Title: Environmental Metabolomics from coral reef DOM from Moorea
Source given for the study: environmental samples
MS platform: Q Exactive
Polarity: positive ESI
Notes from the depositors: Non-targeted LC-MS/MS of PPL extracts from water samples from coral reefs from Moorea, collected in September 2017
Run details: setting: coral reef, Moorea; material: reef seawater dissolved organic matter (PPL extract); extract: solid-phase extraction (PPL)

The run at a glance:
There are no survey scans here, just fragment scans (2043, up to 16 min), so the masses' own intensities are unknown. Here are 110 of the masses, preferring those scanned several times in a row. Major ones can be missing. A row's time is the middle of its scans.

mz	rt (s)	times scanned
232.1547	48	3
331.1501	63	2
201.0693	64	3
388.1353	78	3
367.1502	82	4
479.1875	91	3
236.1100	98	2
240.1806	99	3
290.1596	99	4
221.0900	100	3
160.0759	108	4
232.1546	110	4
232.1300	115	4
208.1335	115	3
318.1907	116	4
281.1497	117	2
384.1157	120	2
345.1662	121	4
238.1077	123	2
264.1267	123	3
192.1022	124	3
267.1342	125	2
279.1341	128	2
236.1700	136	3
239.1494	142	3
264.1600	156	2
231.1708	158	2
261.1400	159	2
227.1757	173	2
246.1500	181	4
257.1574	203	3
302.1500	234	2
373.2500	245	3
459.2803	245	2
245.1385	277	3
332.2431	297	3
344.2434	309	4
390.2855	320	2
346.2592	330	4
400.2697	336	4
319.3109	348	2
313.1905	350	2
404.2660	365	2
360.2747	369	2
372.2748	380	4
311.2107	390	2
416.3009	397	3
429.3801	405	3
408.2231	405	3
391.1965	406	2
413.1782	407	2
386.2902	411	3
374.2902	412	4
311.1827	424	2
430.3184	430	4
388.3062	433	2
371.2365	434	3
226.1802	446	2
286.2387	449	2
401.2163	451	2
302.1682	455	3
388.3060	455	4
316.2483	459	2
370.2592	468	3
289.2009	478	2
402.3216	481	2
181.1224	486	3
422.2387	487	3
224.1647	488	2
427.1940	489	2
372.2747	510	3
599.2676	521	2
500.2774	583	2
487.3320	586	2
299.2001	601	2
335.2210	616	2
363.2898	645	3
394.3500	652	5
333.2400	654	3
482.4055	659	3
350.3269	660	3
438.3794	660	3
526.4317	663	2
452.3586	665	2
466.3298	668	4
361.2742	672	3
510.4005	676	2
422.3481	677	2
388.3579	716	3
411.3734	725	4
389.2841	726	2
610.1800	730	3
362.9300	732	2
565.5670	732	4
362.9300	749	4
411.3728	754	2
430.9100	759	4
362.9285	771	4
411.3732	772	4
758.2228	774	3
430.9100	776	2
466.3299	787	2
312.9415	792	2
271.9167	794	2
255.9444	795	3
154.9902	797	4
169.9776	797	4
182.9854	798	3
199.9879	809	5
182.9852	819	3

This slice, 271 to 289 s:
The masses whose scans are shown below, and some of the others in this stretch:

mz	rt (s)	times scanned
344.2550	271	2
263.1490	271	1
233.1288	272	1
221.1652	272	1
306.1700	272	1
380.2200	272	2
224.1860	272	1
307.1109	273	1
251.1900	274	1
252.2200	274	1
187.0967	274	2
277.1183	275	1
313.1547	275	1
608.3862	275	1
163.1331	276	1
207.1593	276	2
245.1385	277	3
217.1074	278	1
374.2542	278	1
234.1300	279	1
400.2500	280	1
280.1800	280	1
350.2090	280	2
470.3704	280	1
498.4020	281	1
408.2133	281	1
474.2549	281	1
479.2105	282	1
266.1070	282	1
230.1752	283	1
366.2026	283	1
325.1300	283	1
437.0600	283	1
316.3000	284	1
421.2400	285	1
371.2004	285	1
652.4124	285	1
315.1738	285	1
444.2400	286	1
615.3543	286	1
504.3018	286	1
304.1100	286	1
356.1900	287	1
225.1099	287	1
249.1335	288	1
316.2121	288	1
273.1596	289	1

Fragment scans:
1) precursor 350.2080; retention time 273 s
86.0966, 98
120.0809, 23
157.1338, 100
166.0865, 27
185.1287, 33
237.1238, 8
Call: Likely Ile-Ala-Phe, CCC(C)C(N)C(=O)NC(C)C(=O)NC(Cc1ccccc1)C(=O)O or a close isomer (C18H27N3O4, [M+H]+). Estimated probability 0.73. Class: Polypeptides.
Peak formulas, by exact mass:
- m/z 86.0966 C5H12N+
- m/z 120.0809 C8H10N+
- m/z 157.1338 C8H17N2O+
- m/z 166.0865 C9H12NO2+
- m/z 185.1287 C9H17N2O2+
- m/z 237.1238 C12H17N2O3+

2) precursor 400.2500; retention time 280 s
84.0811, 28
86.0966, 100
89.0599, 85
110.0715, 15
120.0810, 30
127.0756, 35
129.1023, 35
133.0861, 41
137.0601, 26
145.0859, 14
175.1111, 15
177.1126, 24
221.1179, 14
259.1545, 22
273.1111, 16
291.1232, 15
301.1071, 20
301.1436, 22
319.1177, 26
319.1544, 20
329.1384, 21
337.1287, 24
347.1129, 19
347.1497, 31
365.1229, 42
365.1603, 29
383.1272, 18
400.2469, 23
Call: By mass alone: 145.0859 C7H13O3+, 133.0861 C6H13O3+, 129.1023 C6H13N2O+, 127.0756 C7H11O2+, 120.0810 C8H10N+, 110.0715 C5H8N3+, 89.0599 C4H9O2+, 86.0966 C5H12N+, 84.0811 C5H10N+. Possible markers: 133.0861 (polyethylene glycol unit), 120.0810 (phenylalanine immonium), 110.0715 (histidine immonium).

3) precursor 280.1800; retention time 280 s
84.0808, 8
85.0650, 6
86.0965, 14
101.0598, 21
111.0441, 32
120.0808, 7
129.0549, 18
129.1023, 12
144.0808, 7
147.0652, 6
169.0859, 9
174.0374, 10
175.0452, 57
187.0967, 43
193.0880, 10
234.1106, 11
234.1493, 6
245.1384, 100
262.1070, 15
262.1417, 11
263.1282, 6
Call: By mass alone: 144.0808 C10H10N+, 129.1023 C6H13N2O+, 120.0808 C8H10N+, 101.0598 C5H9O2+, 86.0965 C5H12N+, 85.0650 C5H9O+, 84.0808 C5H10N+.

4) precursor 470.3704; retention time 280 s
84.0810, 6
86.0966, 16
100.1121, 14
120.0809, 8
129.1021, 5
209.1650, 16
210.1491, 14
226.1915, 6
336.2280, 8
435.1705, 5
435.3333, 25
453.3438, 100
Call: Tentatively O=C1CCCCC(=O)NCCCCCCNC(=O)CCCCC(=O)NCCCCCCN1 (C24H44N4O4, [M+NH4]+). Estimated probability 0.65. Class: Lactams.
Ranked candidates for C24H44N4O4 [M+NH4]+:
- 0.65 O=C1CCCCC(=O)NCCCCCCNC(=O)CCCCC(=O)NCCCCCCN1
- 0.35 none of these
Peak formulas, by exact mass:
- m/z 84.0810 C5H10N+
- m/z 86.0966 C5H12N+
- m/z 100.1121 C6H14N+
- m/z 120.0809 C8H10N+
- m/z 129.1021 C6H13N2O+
- m/z 209.1650 C12H21N2O+
- m/z 210.1491 C12H20NO2+
- m/z 226.1915 C12H24N3O+
- m/z 435.3333 C24H43N4O3+ loss of H2O + NH3
- m/z 453.3438 C24H45N4O4+ loss of NH3

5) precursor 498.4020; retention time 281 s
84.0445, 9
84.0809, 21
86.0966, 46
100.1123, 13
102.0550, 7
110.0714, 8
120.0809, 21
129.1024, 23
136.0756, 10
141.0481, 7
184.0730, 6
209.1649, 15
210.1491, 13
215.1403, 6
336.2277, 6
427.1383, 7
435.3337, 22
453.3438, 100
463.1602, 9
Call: Mass differences fit C2H7N to 453.3438. By mass alone: 129.1024 C6H13N2O+, 120.0809 C8H10N+, 110.0714 C5H8N3+, 102.0550 C4H8NO2+, 100.1123 C6H14N+, 86.0966 C5H12N+, 84.0809 C5H10N+, 84.0445 C4H6NO+. Possible markers: 120.0809 (phenylalanine immonium), 84.0809 (lysine or pipecolate immonium). Ranked ion formulas (unconfirmed): C26H52N5O4+, score 0.14.

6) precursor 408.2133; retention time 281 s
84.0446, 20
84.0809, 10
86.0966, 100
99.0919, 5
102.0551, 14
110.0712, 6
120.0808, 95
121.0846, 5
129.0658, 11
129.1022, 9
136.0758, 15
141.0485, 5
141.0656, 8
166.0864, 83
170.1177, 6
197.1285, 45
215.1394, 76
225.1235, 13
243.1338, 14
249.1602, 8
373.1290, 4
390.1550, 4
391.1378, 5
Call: [M+H]+ of C20H29N3O6; a weak lead is Glu-Ile-Phe, CCC(C)C(NC(=O)C(N)CCC(=O)O)C(=O)NC(Cc1ccccc1)C(=O)O or something close to it. Estimated probability 0.53. Class: Polypeptides.
Peak formulas, by exact mass:
- m/z 84.0446 C4H6NO+
- m/z 84.0809 C5H10N+
- m/z 86.0966 C5H12N+
- m/z 99.0919 C5H11N2+
- m/z 102.0551 C4H8NO2+
- m/z 110.0712 C5H8N3+
- m/z 120.0808 C8H10N+
- m/z 129.0658 C5H9N2O2+
- m/z 129.1022 C6H13N2O+
- m/z 136.0758 C8H10NO+
- m/z 141.0656 C6H9N2O2+
- m/z 166.0864 C9H12NO2+
- m/z 170.1177 C9H16NO2+
- m/z 197.1285 C10H17N2O2+
- m/z 215.1394 C10H19N2O3+
- m/z 225.1235 C11H17N2O3+
- m/z 243.1338 C11H19N2O4+
- m/z 249.1602 C14H21N2O2+

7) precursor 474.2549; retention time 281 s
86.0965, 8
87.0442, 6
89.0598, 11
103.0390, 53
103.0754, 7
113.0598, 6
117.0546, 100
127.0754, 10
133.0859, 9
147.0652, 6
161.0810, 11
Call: [M+NH4]+ of C19H36O12, probably COC(=O)COCCOCCOCCOCCOCCOCCOCCOCC(=O)O. Estimated probability 0.71. Class: Carboxylic acids and derivatives.
Ranked candidates for C19H36O12 [M+NH4]+:
- 0.71 COC(=O)COCCOCCOCCOCCOCCOCCOCCOCC(=O)O
- 0.29 none of these
Peak formulas, by exact mass:
- m/z 87.0442 C4H7O2+
- m/z 89.0598 C4H9O2+
- m/z 103.0390 C4H7O3+
- m/z 103.0754 C5H11O2+
- m/z 113.0598 C6H9O2+
- m/z 117.0546 C5H9O3+ from *CCOCC(=O)OC
- m/z 127.0754 C7H11O2+
- m/z 133.0859 C6H13O3+
- m/z 147.0652 C6H11O4+
- m/z 161.0810 C7H13O4+ from *CCOCCOCC(=O)OC

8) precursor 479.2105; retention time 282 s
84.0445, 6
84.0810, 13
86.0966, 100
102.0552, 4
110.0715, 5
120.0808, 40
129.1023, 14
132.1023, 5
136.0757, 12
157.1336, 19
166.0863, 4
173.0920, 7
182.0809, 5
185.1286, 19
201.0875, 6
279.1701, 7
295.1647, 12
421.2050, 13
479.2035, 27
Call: Comes out with scan 7, and together they fit one molecule, C19H36O12, as [M+NH4]+ there and [M+Na]+ here. Without that clue: By mass alone: 173.0920 C7H13N2O3+, 157.1336 C8H17N2O+, 136.0757 C8H10NO+, 129.1023 C6H13N2O+, 120.0808 C8H10N+, 110.0715 C5H8N3+, 86.0966 C5H12N+, 84.0810 C5H10N+, 84.0445 C4H6NO+. Possible markers: 120.0808 (phenylalanine immonium), 86.0966 (leucine or isoleucine immonium).

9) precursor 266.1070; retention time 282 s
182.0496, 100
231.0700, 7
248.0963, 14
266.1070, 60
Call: [M+H]+ of C11H15N5OS, probably CSc1nc(NCC=C(C)CO)c2[nH]cnc2n1. Estimated probability 0.80. Class: Imidazopyrimidines.
Ranked candidates for C11H15N5OS [M+H]+:
- 0.80 CSc1nc(NCC=C(C)CO)c2[nH]cnc2n1
- 0.20 none of these
Peak formulas, by exact mass:
- m/z 182.0496 C6H8N5S+ from *Nc1nc(SC)nc2nc[nH]c12
- m/z 231.0700 C11H11N4S+ loss of H2O + NH3
- m/z 248.0963 C11H14N5S+ loss of H2O
- m/z 266.1070 C11H16N5OS+ precursor

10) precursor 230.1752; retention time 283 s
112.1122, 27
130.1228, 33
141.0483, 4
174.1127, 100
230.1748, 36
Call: [M+H]+ of C12H23NO3, probably Icaridin, CCC(C)OC(=O)N1CCCCC1CCO. Estimated probability 0.81. Class: Piperidines.
Ranked candidates for C12H23NO3 [M+H]+:
- 0.81 Icaridin, CCC(C)OC(=O)N1CCCCC1CCO
- 0.19 none of these
Peak formulas, by exact mass:
- m/z 112.1122 C7H14N+
- m/z 130.1228 C7H16NO+ from *N1CCCCC1CCO
- m/z 174.1127 C8H16NO3+ from *OC(=O)N1CCCCC1CCO
- m/z 230.1748 C12H24NO3+ precursor

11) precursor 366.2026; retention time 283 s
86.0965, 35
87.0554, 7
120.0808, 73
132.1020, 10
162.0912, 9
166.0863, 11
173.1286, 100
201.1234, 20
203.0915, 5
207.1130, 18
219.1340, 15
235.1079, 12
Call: [M+H]+ of C18H27N3O5; a weak lead is Ser-Leu-Phe, CC(C)CC(NC(=O)C(N)CO)C(=O)NC(Cc1ccccc1)C(=O)O or something close to it. Estimated probability 0.52. Class: Polypeptides.
Ranked candidates for C18H27N3O5 [M+H]+:
- 0.13 Ser-Leu-Phe, CC(C)CC(NC(=O)C(N)CO)C(=O)NC(Cc1ccccc1)C(=O)O
- 0.07 Ser-Ile-Phe, CCC(C)C(NC(=O)C(N)CO)C(=O)NC(Cc1ccccc1)C(=O)O
- 0.80 none of these
Peak formulas, by exact mass:
- m/z 86.0965 C5H12N+
- m/z 87.0554 C3H7N2O+
- m/z 120.0808 C8H10N+
- m/z 132.1020 C6H14NO2+
- m/z 162.0912 C10H12NO+
- m/z 166.0863 C9H12NO2+
- m/z 173.1286 C8H17N2O2+
- m/z 201.1234 C9H17N2O3+
- m/z 203.0915 C9H15O5+
- m/z 207.1130 C11H15N2O2+
- m/z 219.1340 C9H19N2O4+
- m/z 235.1079 C12H15N2O3+

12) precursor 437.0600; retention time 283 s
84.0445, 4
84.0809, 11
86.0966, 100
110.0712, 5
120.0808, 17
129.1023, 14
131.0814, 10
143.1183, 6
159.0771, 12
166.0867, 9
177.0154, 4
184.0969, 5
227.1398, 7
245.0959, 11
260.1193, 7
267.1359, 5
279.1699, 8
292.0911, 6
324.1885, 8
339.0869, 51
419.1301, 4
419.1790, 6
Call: By mass alone: 143.1183 C7H15N2O+, 131.0814 C5H11N2O2+, 129.1023 C6H13N2O+, 120.0808 C8H10N+, 110.0712 C5H8N3+, 86.0966 C5H12N+, 84.0809 C5H10N+. Possible markers: 120.0808 (phenylalanine immonium), 86.0966 (leucine or isoleucine immonium).

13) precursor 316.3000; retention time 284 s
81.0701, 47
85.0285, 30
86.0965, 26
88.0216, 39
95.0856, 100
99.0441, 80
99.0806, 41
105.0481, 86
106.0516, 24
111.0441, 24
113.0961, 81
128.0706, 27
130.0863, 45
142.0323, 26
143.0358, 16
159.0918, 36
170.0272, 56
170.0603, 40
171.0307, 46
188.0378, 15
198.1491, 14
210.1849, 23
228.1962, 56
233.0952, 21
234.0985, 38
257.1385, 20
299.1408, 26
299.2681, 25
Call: By mass alone: 113.0961 C7H13O+, 111.0441 C6H7O2+, 99.0806 C6H11O+, 99.0441 C5H7O2+, 95.0856 C7H11+, 86.0965 C5H12N+, 85.0285 C4H5O2+, 81.0701 C6H9+. Possible markers: 86.0965 (leucine or isoleucine immonium).

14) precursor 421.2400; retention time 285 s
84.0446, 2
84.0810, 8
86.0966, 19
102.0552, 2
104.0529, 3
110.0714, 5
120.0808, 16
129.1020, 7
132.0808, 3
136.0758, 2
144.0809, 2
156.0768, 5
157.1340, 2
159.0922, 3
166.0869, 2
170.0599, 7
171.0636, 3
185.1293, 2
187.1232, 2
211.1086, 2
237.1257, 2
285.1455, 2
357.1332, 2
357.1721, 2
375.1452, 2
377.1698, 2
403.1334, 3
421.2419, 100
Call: By mass alone: 166.0869 C9H12NO2+, 159.0922 C10H11N2+, 157.1340 C8H17N2O+, 156.0768 C6H10N3O2+, 144.0809 C10H10N+, 136.0758 C8H10NO+, 132.0808 C9H10N+, 120.0808 C8H10N+, 110.0714 C5H8N3+, 102.0552 C4H8NO2+, 86.0966 C5H12N+, 84.0810 C5H10N+, 84.0446 C4H6NO+. Possible markers: 159.0922 (tryptophan immonium), 120.0808 (phenylalanine immonium), 110.0714 (histidine immonium).

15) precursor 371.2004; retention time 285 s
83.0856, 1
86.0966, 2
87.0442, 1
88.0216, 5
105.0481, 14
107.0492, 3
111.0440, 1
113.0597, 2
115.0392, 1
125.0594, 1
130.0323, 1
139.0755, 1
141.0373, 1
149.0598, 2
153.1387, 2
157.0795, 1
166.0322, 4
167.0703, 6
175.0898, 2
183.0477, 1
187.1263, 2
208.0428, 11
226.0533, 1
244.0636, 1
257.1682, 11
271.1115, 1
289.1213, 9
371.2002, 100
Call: Ranked ion formulas (unconfirmed): C18H31N2O4S+, score 0.63. The first would be C18H30N2O4S as [M+H]+. Under C18H31N2O4S+: fragment formulas: 289.1213 C12H21N2O4S+, 271.1115 C12H19N2O3S+, 257.1682 C13H25N2OS+, 244.0636 C10H14NO4S+, 226.0533 C10H12NO3S+, 187.1263 C9H19N2S+, 183.0477 C9H11O2S+, 175.0898 C7H15N2OS+, 167.0703 C9H11O3+, 166.0322 C8H8NOS+, 157.0795 C7H13N2S+, 153.1387 C9H17N2+, 149.0598 C9H9O2+, 141.0373 C7H9OS+, 139.0755 C8H11O2+, 130.0323 C5H8NOS+, 125.0594 C7H9O2+, 115.0392 C5H7O3+, 113.0597 C6H9O2+, 111.0440 C6H7O2+, 107.0492 C7H7O+, 105.0481 C3H9N2S+, 88.0216 C3H6NS+, 87.0442 C4H7O2+, 86.0966 C5H12N+, 83.0856 C6H11+.

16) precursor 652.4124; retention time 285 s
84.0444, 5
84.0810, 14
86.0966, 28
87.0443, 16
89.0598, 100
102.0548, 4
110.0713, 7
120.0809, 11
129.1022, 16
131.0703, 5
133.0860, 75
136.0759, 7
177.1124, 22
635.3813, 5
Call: Tentative composition C28H62NO15+. Estimated probability 0.90. Class: Organooxygen compounds.
Peak formulas, by exact mass:
- m/z 87.0443 C4H7O2+
- m/z 89.0598 C4H9O2+
- m/z 131.0703 C6H11O3+
- m/z 133.0860 C6H13O3+
- m/z 177.1124 C8H17O4+

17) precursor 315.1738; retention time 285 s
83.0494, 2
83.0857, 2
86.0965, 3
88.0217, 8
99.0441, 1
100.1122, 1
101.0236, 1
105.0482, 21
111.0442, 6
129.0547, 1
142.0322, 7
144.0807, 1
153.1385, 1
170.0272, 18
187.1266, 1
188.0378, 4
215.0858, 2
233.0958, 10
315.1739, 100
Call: Likely formula C15H26N2O3S ([M+H]+, ion C15H27N2O3S+). Estimated probability 0.70.
Peak formulas, by exact mass:
- m/z 83.0494 C5H7O+
- m/z 83.0857 C6H11+
- m/z 86.0965 C5H12N+
- m/z 88.0217 C3H6NS+
- m/z 99.0441 C5H7O2+
- m/z 100.1122 C6H14N+
- m/z 101.0236 C4H5O3+
- m/z 105.0482 C3H9N2S+
- m/z 111.0442 C6H7O2+
- m/z 129.0547 C6H9O3+
- m/z 142.0322 C6H8NOS+
- m/z 144.0807 C10H10N+
- m/z 153.1385 C9H17N2+
- m/z 170.0272 C7H8NO2S+
- m/z 187.1266 C9H19N2S+
- m/z 188.0378 C7H10NO3S+
- m/z 215.0858 C9H15N2O2S+
- m/z 233.0958 C9H17N2O3S+ loss of C6H10
- m/z 315.1739 C15H27N2O3S+ precursor

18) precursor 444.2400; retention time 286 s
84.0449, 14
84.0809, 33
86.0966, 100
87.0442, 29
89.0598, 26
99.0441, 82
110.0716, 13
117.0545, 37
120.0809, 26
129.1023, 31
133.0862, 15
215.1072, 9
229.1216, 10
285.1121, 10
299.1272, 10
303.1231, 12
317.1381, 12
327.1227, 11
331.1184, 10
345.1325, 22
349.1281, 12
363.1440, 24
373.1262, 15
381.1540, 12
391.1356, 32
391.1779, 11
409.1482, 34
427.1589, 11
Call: By mass alone: 133.0862 C6H13O3+, 129.1023 C6H13N2O+, 120.0809 C8H10N+, 117.0545 C5H9O3+, 99.0441 C5H7O2+, 89.0598 C4H9O2+, 87.0442 C4H7O2+, 86.0966 C5H12N+, 84.0809 C5H10N+, 84.0449 C4H6NO+. Possible markers: 133.0862 (polyethylene glycol unit), 120.0809 (phenylalanine immonium), 89.0598 (polyethylene glycol unit). Ranked ion formulas (unconfirmed): C25H34NO6+, score 0.10.

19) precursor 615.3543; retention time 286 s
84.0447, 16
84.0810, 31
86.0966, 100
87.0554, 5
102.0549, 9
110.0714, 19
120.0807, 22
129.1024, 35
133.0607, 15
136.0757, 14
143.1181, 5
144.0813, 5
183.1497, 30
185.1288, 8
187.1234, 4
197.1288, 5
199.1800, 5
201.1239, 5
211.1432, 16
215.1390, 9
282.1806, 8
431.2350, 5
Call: By mass alone: 144.0813 C10H10N+, 136.0757 C8H10NO+, 129.1024 C6H13N2O+, 120.0807 C8H10N+, 110.0714 C5H8N3+, 102.0549 C4H8NO2+, 87.0554 C3H7N2O+, 86.0966 C5H12N+, 84.0810 C5H10N+, 84.0447 C4H6NO+. Possible markers: 120.0807 (phenylalanine immonium), 110.0714 (histidine immonium), 86.0966 (leucine or isoleucine immonium).

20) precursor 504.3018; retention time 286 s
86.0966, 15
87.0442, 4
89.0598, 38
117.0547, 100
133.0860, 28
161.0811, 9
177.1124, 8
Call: [M+NH4]+ of C21H42O12, probably COC(=O)COCCOCCOCCOCCOCCOCCOCCOCCOCCO. Estimated probability 0.77. Class: Carboxylic acids and derivatives.
Ranked candidates for C21H42O12 [M+NH4]+:
- 0.77 COC(=O)COCCOCCOCCOCCOCCOCCOCCOCCOCCO
- 0.23 none of these
Peak formulas, by exact mass:
- m/z 87.0442 C4H7O2+
- m/z 89.0598 C4H9O2+ from *CCOCCO
- m/z 117.0547 C5H9O3+
- m/z 133.0860 C6H13O3+ from *CCOCCOCCO
- m/z 161.0811 C7H13O4+
- m/z 177.1124 C8H17O4+ from *CCOCCOCCOCCO

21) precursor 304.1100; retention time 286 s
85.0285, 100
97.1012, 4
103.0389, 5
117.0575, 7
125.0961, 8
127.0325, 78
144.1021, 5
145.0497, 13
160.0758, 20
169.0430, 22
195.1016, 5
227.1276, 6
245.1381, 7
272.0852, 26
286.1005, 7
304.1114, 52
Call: By mass alone: 125.0961 C8H13O+, 85.0285 C4H5O2+.

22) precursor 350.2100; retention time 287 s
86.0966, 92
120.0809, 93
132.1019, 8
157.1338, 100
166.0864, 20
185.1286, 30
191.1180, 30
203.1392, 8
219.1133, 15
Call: [M+H]+ of C18H27N3O4; a weak lead is Ala-Leu-Phe, CC(C)CC(NC(=O)C(C)N)C(=O)NC(Cc1ccccc1)C(=O)O or something close to it. Estimated probability 0.53. Class: Polypeptides.
Ranked candidates for C18H27N3O4 [M+H]+:
- 0.40 Ala-Leu-Phe, CC(C)CC(NC(=O)C(C)N)C(=O)NC(Cc1ccccc1)C(=O)O
- 0.04 Ala-Ile-Phe, CCC(C)C(NC(=O)C(C)N)C(=O)NC(Cc1ccccc1)C(=O)O
- 0.03 Ala-Phe-Leu, CC(C)CC(NC(=O)C(Cc1ccccc1)NC(=O)C(C)N)C(=O)O
- 0.53 none of these
Peak formulas, by exact mass:
- m/z 86.0966 C5H12N+
- m/z 120.0809 C8H10N+
- m/z 132.1019 C6H14NO2+
- m/z 157.1338 C8H17N2O+
- m/z 166.0864 C9H12NO2+
- m/z 185.1286 C9H17N2O2+
- m/z 191.1180 C11H15N2O+
- m/z 203.1392 C9H19N2O3+
- m/z 219.1133 C12H15N2O2+

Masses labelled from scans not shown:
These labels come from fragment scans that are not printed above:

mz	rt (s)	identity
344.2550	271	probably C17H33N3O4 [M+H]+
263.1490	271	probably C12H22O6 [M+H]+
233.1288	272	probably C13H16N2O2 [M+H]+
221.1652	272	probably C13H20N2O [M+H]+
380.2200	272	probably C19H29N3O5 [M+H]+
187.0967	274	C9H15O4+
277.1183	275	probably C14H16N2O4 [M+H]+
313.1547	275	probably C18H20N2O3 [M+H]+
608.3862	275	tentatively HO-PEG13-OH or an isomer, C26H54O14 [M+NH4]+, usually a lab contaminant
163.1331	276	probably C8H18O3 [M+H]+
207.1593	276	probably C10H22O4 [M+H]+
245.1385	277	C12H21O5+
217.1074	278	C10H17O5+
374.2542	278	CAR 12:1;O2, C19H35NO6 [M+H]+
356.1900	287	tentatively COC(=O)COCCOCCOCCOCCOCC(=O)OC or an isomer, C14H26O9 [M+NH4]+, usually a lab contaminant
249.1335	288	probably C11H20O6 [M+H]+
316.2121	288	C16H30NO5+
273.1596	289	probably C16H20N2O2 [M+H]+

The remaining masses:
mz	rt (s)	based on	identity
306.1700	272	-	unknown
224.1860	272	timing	probably [M+NH4]+ of the molecule that gives 207.1593 (C10H22O4)
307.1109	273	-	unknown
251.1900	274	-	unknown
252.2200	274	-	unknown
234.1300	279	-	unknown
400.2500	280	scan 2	unknown
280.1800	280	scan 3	unknown
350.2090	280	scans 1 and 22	likely Ile-Ala-Phe or an isomer, C18H27N3O4 [M+H]+
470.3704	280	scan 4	tentatively O=C1CCCCC(=O)NCCCCCCNC(=O)CCCCC(=O)NCCCCCCN1, C24H44N4O4 [M+NH4]+, usually a lab contaminant
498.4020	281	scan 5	unknown
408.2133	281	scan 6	tentatively Glu-Ile-Phe or an isomer, C20H29N3O6 [M+H]+
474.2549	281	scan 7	likely COC(=O)COCCOCCOCCOCCOCCOCCOCCOCC(=O)O, C19H36O12 [M+NH4]+, usually a lab contaminant
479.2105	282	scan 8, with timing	probably [M+Na]+ of the molecule that gives 474.2549 (likely COC(=O)COCCOCCOCCOCCOCCOCCOCCOCC(=O)O), usually a lab contaminant
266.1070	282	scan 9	likely CSc1nc(NCC=C(C)CO)c2[nH]cnc2n1, C11H15N5OS [M+H]+
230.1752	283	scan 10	likely Icaridin, C12H23NO3 [M+H]+
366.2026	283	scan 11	tentatively Ser-Leu-Phe or an isomer, C18H27N3O5 [M+H]+
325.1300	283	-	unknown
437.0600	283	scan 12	unknown
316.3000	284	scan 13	unknown
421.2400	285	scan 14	unknown
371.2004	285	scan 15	unknown
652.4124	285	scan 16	tentatively C28H62NO15+, in a PEG-type series, so probably a contaminant
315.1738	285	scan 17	probably C15H26N2O3S [M+H]+
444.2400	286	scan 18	unknown
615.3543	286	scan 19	unknown
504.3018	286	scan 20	likely COC(=O)COCCOCCOCCOCCOCCOCCOCCOCCOCCO, C21H42O12 [M+NH4]+, usually a lab contaminant
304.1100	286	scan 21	unknown
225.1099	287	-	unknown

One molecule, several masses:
- At 276 s, 2 masses probably come from one molecule, C10H22O4: 207.1593 [M+H]+ and 224.1860 [M+NH4]+.
- At 281 s, 2 masses probably come from one molecule, likely COC(=O)COCCOCCOCCOCCOCCOCCOCCOCC(=O)O (C19H36O12), usually a lab contaminant: 474.2549 [M+NH4]+ and 479.2105 [M+Na]+.